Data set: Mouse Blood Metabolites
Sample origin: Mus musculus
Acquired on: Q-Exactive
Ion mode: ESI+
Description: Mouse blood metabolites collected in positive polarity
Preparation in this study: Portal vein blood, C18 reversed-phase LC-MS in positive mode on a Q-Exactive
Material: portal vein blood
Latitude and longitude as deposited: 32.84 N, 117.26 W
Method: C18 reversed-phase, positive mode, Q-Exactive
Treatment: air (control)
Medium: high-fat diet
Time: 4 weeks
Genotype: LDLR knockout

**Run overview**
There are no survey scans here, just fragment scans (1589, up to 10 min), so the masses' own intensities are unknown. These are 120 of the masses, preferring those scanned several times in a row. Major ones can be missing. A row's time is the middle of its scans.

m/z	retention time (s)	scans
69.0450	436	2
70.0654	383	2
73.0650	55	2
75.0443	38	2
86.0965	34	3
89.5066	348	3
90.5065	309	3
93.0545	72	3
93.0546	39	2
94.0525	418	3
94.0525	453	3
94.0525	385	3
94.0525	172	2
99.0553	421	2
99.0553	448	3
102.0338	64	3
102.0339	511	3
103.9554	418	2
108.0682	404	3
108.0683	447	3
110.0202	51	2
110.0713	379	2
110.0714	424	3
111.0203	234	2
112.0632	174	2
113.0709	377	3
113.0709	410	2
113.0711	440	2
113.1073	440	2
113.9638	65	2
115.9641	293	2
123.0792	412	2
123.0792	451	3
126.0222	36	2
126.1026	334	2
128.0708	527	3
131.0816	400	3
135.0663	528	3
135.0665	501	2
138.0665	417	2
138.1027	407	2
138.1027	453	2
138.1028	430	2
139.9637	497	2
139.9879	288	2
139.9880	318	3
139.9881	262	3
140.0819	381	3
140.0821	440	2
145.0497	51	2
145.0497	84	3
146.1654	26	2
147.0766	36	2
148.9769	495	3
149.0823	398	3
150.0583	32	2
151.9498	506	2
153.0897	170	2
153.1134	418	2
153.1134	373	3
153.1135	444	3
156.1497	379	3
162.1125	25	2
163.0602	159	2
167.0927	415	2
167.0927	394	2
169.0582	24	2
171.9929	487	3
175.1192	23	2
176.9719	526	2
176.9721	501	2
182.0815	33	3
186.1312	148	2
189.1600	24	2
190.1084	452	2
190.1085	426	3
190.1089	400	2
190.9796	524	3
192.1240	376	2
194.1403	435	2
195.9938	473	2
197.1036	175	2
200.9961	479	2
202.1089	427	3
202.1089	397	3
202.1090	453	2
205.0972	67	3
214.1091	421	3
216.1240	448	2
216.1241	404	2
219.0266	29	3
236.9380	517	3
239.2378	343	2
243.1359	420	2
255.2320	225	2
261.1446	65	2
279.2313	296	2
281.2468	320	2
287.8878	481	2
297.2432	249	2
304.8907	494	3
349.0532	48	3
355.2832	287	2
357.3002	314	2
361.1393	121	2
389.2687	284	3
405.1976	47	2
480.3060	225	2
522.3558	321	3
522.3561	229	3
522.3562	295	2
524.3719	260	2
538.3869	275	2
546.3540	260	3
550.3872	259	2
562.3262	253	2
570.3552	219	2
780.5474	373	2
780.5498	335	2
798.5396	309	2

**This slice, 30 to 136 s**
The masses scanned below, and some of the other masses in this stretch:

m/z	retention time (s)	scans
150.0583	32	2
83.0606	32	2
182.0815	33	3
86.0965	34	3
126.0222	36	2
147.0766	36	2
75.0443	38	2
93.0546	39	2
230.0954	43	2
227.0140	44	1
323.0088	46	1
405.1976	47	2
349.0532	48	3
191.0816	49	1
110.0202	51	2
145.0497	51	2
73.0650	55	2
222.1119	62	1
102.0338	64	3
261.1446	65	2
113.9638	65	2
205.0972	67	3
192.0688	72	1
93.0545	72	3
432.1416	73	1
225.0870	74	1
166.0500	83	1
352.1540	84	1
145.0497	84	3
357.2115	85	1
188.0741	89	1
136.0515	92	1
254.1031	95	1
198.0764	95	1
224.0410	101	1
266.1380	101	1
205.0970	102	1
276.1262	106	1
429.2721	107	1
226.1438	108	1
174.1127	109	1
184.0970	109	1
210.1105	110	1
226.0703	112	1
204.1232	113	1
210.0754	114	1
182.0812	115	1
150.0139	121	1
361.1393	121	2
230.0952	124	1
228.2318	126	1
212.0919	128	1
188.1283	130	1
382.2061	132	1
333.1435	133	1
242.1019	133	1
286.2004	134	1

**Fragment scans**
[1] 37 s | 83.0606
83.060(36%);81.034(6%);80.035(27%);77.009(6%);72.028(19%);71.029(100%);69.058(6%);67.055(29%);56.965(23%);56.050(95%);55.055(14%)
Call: The ion is C4H7N2+. A better scan would help confirm this. Some main peaks are unassigned, so the spectrum may be mixed.

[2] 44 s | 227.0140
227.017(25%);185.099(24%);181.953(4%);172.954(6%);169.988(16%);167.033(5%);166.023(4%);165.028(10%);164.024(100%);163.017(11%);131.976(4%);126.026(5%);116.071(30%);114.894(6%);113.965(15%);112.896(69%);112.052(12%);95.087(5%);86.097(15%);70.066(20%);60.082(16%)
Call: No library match. No confident formula.

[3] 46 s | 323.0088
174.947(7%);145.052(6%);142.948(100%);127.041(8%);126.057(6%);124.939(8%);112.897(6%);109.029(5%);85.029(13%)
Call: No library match. No confident formula. Fragments with one fitting formula: 109.029 C6H5O2+, 85.029 C4H5O2+.

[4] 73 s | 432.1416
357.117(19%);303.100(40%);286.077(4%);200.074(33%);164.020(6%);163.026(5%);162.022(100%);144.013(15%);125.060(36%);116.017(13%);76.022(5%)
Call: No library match. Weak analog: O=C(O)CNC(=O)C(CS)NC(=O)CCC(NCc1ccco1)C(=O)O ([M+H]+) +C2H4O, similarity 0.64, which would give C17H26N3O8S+. No confident formula. Neutral losses: C5H7NO3 to 303.100.

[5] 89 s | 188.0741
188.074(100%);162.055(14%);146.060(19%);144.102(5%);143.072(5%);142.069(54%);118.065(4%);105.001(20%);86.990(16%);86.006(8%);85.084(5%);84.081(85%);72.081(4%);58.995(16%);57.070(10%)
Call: The ion is C8H14NO2S+. (p = 0.97). Class: Carboxylic acids and derivatives.
Annotated peaks: 57.070 C4H9+ loss of C4H5NO2S; 58.995 C2H3S+ loss of C6H11NO2; 72.081 C4H10N+ loss of C4H4O2S; 84.081 C5H10N+ loss of C3H4O2S; 86.006 C3H4NS+ loss of C5H10O2; 86.990 C3H3OS+ loss of C5H11NO; 105.001 C3H5O2S+ loss of C5H9N; 118.065 C8H8N+; 142.069 C7H12NS+ loss of CH2O2; 144.102 C7H14NO2+ loss of CS; 188.074 precursor

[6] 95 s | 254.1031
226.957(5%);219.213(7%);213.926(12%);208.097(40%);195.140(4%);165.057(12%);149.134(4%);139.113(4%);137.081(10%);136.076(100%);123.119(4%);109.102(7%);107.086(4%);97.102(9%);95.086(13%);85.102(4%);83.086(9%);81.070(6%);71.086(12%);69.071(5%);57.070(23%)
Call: Likely N-Lactoyl-tyrosine (N-Lac-Tyr), CC(O)C(=O)NC(Cc1ccc(O)cc1)C(=O)O (C12H15NO5, [M+H]+). (p = 0.78).
Annotated peaks: 57.070 C4H9+ loss of C8H7NO5; 69.071 C5H9+ loss of C7H7NO5; 71.086 C5H11+ loss of C7H5NO5; 81.070 C6H9+ loss of C6H7NO5; 83.086 C6H11+ loss of C6H5NO5; 85.102 C6H13+ loss of C6H3NO5; 95.086 C7H11+ loss of C5H5NO5; 97.102 C7H13+ loss of C5H3NO5; 107.086 C8H11+ loss of C4H5NO5; 109.102 C8H13+ loss of C4H3NO5; 136.076 C8H10NO+ tyrosine immonium; 165.057 C12H7N+•; 208.097 C11H14NO3+ loss of CH2O2
Chance of each structure for C12H15NO5 [M+H]+: 78% N-Lactoyl-tyrosine (N-Lac-Tyr), CC(O)C(=O)NC(Cc1ccc(O)cc1)C(=O)O; 6% 3-hydroxypropionyl tyrosine, O=C(CCO)NC(Cc1ccc(O)cc1)C(=O)O; 16% not listed

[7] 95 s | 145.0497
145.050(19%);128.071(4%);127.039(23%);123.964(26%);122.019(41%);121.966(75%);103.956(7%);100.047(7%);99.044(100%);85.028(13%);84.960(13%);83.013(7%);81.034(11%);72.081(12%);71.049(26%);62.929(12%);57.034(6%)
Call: The ion is C6H9O4+.

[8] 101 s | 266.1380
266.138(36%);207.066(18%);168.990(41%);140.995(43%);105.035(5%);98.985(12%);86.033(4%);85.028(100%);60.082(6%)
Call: The ion is C14H20NO4+. (p = 1.00).
Annotated peaks: 60.082 C3H10N+; 85.028 C4H5O2+ loss of C10H15NO2; 207.066 C11H11O4+ loss of C3H9N; 266.138 precursor

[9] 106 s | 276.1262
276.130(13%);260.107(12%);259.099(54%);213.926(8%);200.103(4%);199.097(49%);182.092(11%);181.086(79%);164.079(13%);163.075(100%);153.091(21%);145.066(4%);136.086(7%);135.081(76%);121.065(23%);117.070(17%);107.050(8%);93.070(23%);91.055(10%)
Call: The ion is C12H22NO4S+. (p = 0.99).
Annotated peaks: 91.055 C7H7+; 93.070 C7H9+ loss of C5H13NO4S; 107.050 C7H7O+; 117.070 C9H9+; 121.065 C8H9O+; 135.081 C9H11O+; 153.091 C9H13O2+ loss of C3H9NO2S; 163.075 C10H11O2+; 181.086 C10H13O3+; 199.097 C10H15O4+ loss of C2H7NS; 259.099 C12H19O4S+ loss of NH3; 276.130 precursor

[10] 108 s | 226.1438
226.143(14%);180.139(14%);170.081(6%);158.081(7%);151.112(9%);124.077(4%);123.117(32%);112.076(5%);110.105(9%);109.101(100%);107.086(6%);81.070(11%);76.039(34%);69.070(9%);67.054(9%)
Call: The ion is C12H20NO3+. (p = 1.00). Class: Carboxylic acids and derivatives.
Annotated peaks: 67.054 C5H7+ loss of C7H13NO3; 69.070 C5H9+ loss of C7H11NO3; 76.039 C2H6NO2+ loss of C10H14O; 81.070 C6H9+ loss of C6H11NO3; 107.086 C8H11+ loss of C4H9NO3; 109.101 C8H13+ loss of C4H7NO3; 112.076 C6H10NO+ loss of C6H10O2; 123.117 C9H15+ loss of C3H5NO3; 151.112 C10H15O+ loss of C2H5NO2; 158.081 C7H12NO3+ loss of C5H8; 170.081 C8H12NO3+ loss of C4H8; 180.139 C11H18NO+ loss of CH2O2; 226.143 precursor

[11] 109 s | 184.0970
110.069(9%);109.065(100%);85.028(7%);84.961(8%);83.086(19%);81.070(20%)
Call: The ion is C9H14NO3+. (p = 0.99). Class: Carboxylic acids and derivatives.
Annotated peaks: 81.070 C6H9+ loss of C3H5NO3; 83.086 C6H11+ loss of C3H3NO3; 85.028 C4H5O2+ loss of C5H9NO; 109.065 C7H9O+ loss of C2H5NO2

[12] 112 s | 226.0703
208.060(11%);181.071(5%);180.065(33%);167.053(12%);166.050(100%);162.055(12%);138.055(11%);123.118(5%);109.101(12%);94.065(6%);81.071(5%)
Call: Likely formula C10H11NO5 ([M+H]+, ion C10H12NO5+). (p = 0.98).
Annotated peaks: 81.071 C6H9+ loss of C4H3NO5; 94.065 C6H8N+ loss of C4H4O5; 138.055 C7H8NO2+ loss of C3H4O3; 162.055 C9H8NO2+ loss of CH2O2 + H2O; 166.050 C8H8NO3+ loss of C2H4O2; 180.065 C9H10NO3+ loss of CH2O2; 208.060 C10H10NO4+ loss of H2O
Chance of each structure for C10H11NO5 [M+H]+: 21% 2-(4-hydroxyanilino)butanedioic acid, O=C(O)CC(Nc1ccc(O)cc1)C(=O)O; 79% not listed

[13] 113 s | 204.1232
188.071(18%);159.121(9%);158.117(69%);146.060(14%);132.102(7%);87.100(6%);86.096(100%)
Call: The ion is C9H18NO4+. (p = 1.00).
Annotated peaks: 86.096 C5H12N+ loss of C4H6O4; 132.102 C6H14NO2+ loss of C3H4O2; 158.117 C8H16NO2+ loss of CH2O2

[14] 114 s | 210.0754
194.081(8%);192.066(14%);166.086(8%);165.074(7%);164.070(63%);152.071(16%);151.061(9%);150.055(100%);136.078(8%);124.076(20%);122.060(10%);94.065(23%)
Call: The ion is C10H12NO4+. (p = 1.00).
Annotated peaks: 94.065 C6H8N+ loss of C4H4O4; 122.060 C7H8NO+ loss of C3H4O3; 124.076 C7H10NO+ loss of C3H2O3; 150.055 C8H8NO2+ loss of C2H4O2; 152.071 C8H10NO2+ loss of C2H2O2; 164.070 C9H10NO2+ loss of CH2O2; 166.086 C9H12NO2+ loss of CO2; 192.066 C10H10NO3+ loss of H2O

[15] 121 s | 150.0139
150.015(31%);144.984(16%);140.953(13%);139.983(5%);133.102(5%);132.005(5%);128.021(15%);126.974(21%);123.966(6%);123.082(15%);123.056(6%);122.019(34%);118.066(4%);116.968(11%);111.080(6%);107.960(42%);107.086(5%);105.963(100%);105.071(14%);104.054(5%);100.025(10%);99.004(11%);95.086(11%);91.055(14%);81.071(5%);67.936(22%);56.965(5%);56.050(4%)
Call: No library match. No confident formula. Neutral losses: CO to 122.019.

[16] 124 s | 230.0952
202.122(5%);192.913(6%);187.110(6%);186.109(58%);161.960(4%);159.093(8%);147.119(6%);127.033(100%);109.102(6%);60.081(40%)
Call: Ion formula probably C9H16N3O2S+. The call may need more than this one scan. (p = 0.61).
Annotated peaks: 60.081 C3H10N+ loss of C6H6N2O2S; 109.102 C8H13+ loss of CH3N3O2S; 127.033 C5H7N2S+ loss of C4H9NO2

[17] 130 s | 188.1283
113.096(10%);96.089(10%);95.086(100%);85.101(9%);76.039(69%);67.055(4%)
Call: Likely formula C9H17NO3 ([M+H]+, ion C9H18NO3+). (p = 0.99). Class: Carboxylic acids and derivatives.
Annotated peaks: 67.055 C5H7+ loss of C4H11NO3; 76.039 C2H6NO2+ loss of C7H12O; 85.101 C6H13+ loss of C3H5NO3; 95.086 C7H11+ loss of C2H7NO3; 113.096 C7H13O+ loss of C2H5NO2
Chance of each structure for C9H17NO3 [M+H]+: 47% N-Heptanoylglycine, CCCCCCC(=O)NCC(=O)O; 14% 4-methylhexanoylglycine, CCC(C)CCC(=O)NCC(=O)O; 4% CC(C)CCCC(=O)NCC(=O)O (in silico); 35% not listed

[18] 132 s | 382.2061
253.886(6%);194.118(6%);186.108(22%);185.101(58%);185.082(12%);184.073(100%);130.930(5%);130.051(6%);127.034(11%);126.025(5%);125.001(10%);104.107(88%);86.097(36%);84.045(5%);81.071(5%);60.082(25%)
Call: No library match. No confident formula. Fragments with one fitting formula: 104.107 C5H14NO+, 86.097 C5H12N+, 84.045 C4H6NO+, 60.082 C3H10N+. Possible markers: 104.107 (choline).

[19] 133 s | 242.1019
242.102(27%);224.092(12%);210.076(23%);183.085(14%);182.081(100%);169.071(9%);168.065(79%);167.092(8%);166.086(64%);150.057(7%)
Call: The ion is C11H16NO5+. (p = 1.00).
Annotated peaks: 166.086 C9H12NO2+ loss of C2H4O3; 168.065 C8H10NO3+ loss of C3H6O2; 182.081 C9H12NO3+ loss of C2H4O2; 210.076 C10H12NO4+ loss of CH4O; 224.092 C11H14NO4+ loss of H2O; 242.102 precursor

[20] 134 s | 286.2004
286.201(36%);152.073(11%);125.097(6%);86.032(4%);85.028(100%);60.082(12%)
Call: [M+H]+ of CAR 8:1, C15H27NO4 (rule-based lipid annotation).
Annotated peaks: 60.082 C3H10N+; 85.028 C4H5O2+; 125.097 C8H13O+ loss of C7H15NO3; 286.201 precursor

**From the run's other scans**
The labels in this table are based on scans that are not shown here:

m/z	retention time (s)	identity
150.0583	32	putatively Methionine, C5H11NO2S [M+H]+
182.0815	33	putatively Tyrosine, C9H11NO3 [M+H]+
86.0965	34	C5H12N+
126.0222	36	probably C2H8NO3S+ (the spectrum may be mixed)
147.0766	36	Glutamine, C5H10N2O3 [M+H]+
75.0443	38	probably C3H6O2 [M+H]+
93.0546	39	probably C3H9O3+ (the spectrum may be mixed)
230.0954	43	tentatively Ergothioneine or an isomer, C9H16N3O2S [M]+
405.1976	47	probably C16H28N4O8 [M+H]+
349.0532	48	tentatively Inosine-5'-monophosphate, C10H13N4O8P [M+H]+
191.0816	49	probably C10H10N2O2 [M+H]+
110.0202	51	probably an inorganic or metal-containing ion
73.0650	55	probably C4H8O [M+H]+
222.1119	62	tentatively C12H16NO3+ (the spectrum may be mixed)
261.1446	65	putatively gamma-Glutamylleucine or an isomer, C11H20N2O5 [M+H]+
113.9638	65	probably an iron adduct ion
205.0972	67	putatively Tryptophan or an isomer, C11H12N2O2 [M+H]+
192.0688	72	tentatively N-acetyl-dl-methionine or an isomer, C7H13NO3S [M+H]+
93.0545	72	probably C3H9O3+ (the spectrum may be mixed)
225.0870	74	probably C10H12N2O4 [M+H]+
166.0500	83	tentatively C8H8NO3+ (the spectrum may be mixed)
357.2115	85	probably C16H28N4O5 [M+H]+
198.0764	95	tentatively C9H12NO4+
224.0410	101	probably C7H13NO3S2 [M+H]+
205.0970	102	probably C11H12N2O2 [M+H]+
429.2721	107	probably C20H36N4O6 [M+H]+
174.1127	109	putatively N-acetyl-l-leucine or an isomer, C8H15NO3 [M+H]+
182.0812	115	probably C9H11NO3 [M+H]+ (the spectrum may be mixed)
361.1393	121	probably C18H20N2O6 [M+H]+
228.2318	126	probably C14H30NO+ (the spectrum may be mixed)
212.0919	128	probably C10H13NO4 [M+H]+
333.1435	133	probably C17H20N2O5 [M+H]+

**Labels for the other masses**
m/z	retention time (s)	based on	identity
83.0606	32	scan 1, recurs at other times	probably C4H7N2+ (the spectrum may be mixed) (perhaps background, or a peak's tail)
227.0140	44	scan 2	unlabelled
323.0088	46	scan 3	unlabelled
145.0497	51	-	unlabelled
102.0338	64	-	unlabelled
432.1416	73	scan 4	unlabelled
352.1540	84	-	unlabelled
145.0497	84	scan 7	probably C6H9O4+
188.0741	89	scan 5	C8H14NO2S+
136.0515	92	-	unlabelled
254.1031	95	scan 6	likely N-Lactoyl-tyrosine (N-Lac-Tyr), C12H15NO5 [M+H]+
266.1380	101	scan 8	C14H20NO4+
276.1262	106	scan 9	C12H22NO4S+
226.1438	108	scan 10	C12H20NO3+
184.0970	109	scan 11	C9H14NO3+
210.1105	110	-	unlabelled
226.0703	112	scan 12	probably C10H11NO5 [M+H]+
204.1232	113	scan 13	C9H18NO4+
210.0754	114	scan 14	C10H12NO4+
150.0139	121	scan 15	unlabelled
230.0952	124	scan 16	tentatively C9H16N3O2S+
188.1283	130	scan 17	probably C9H17NO3 [M+H]+
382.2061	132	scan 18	unlabelled
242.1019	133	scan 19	C11H16NO5+
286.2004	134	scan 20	CAR 8:1, C15H27NO4 [M+H]+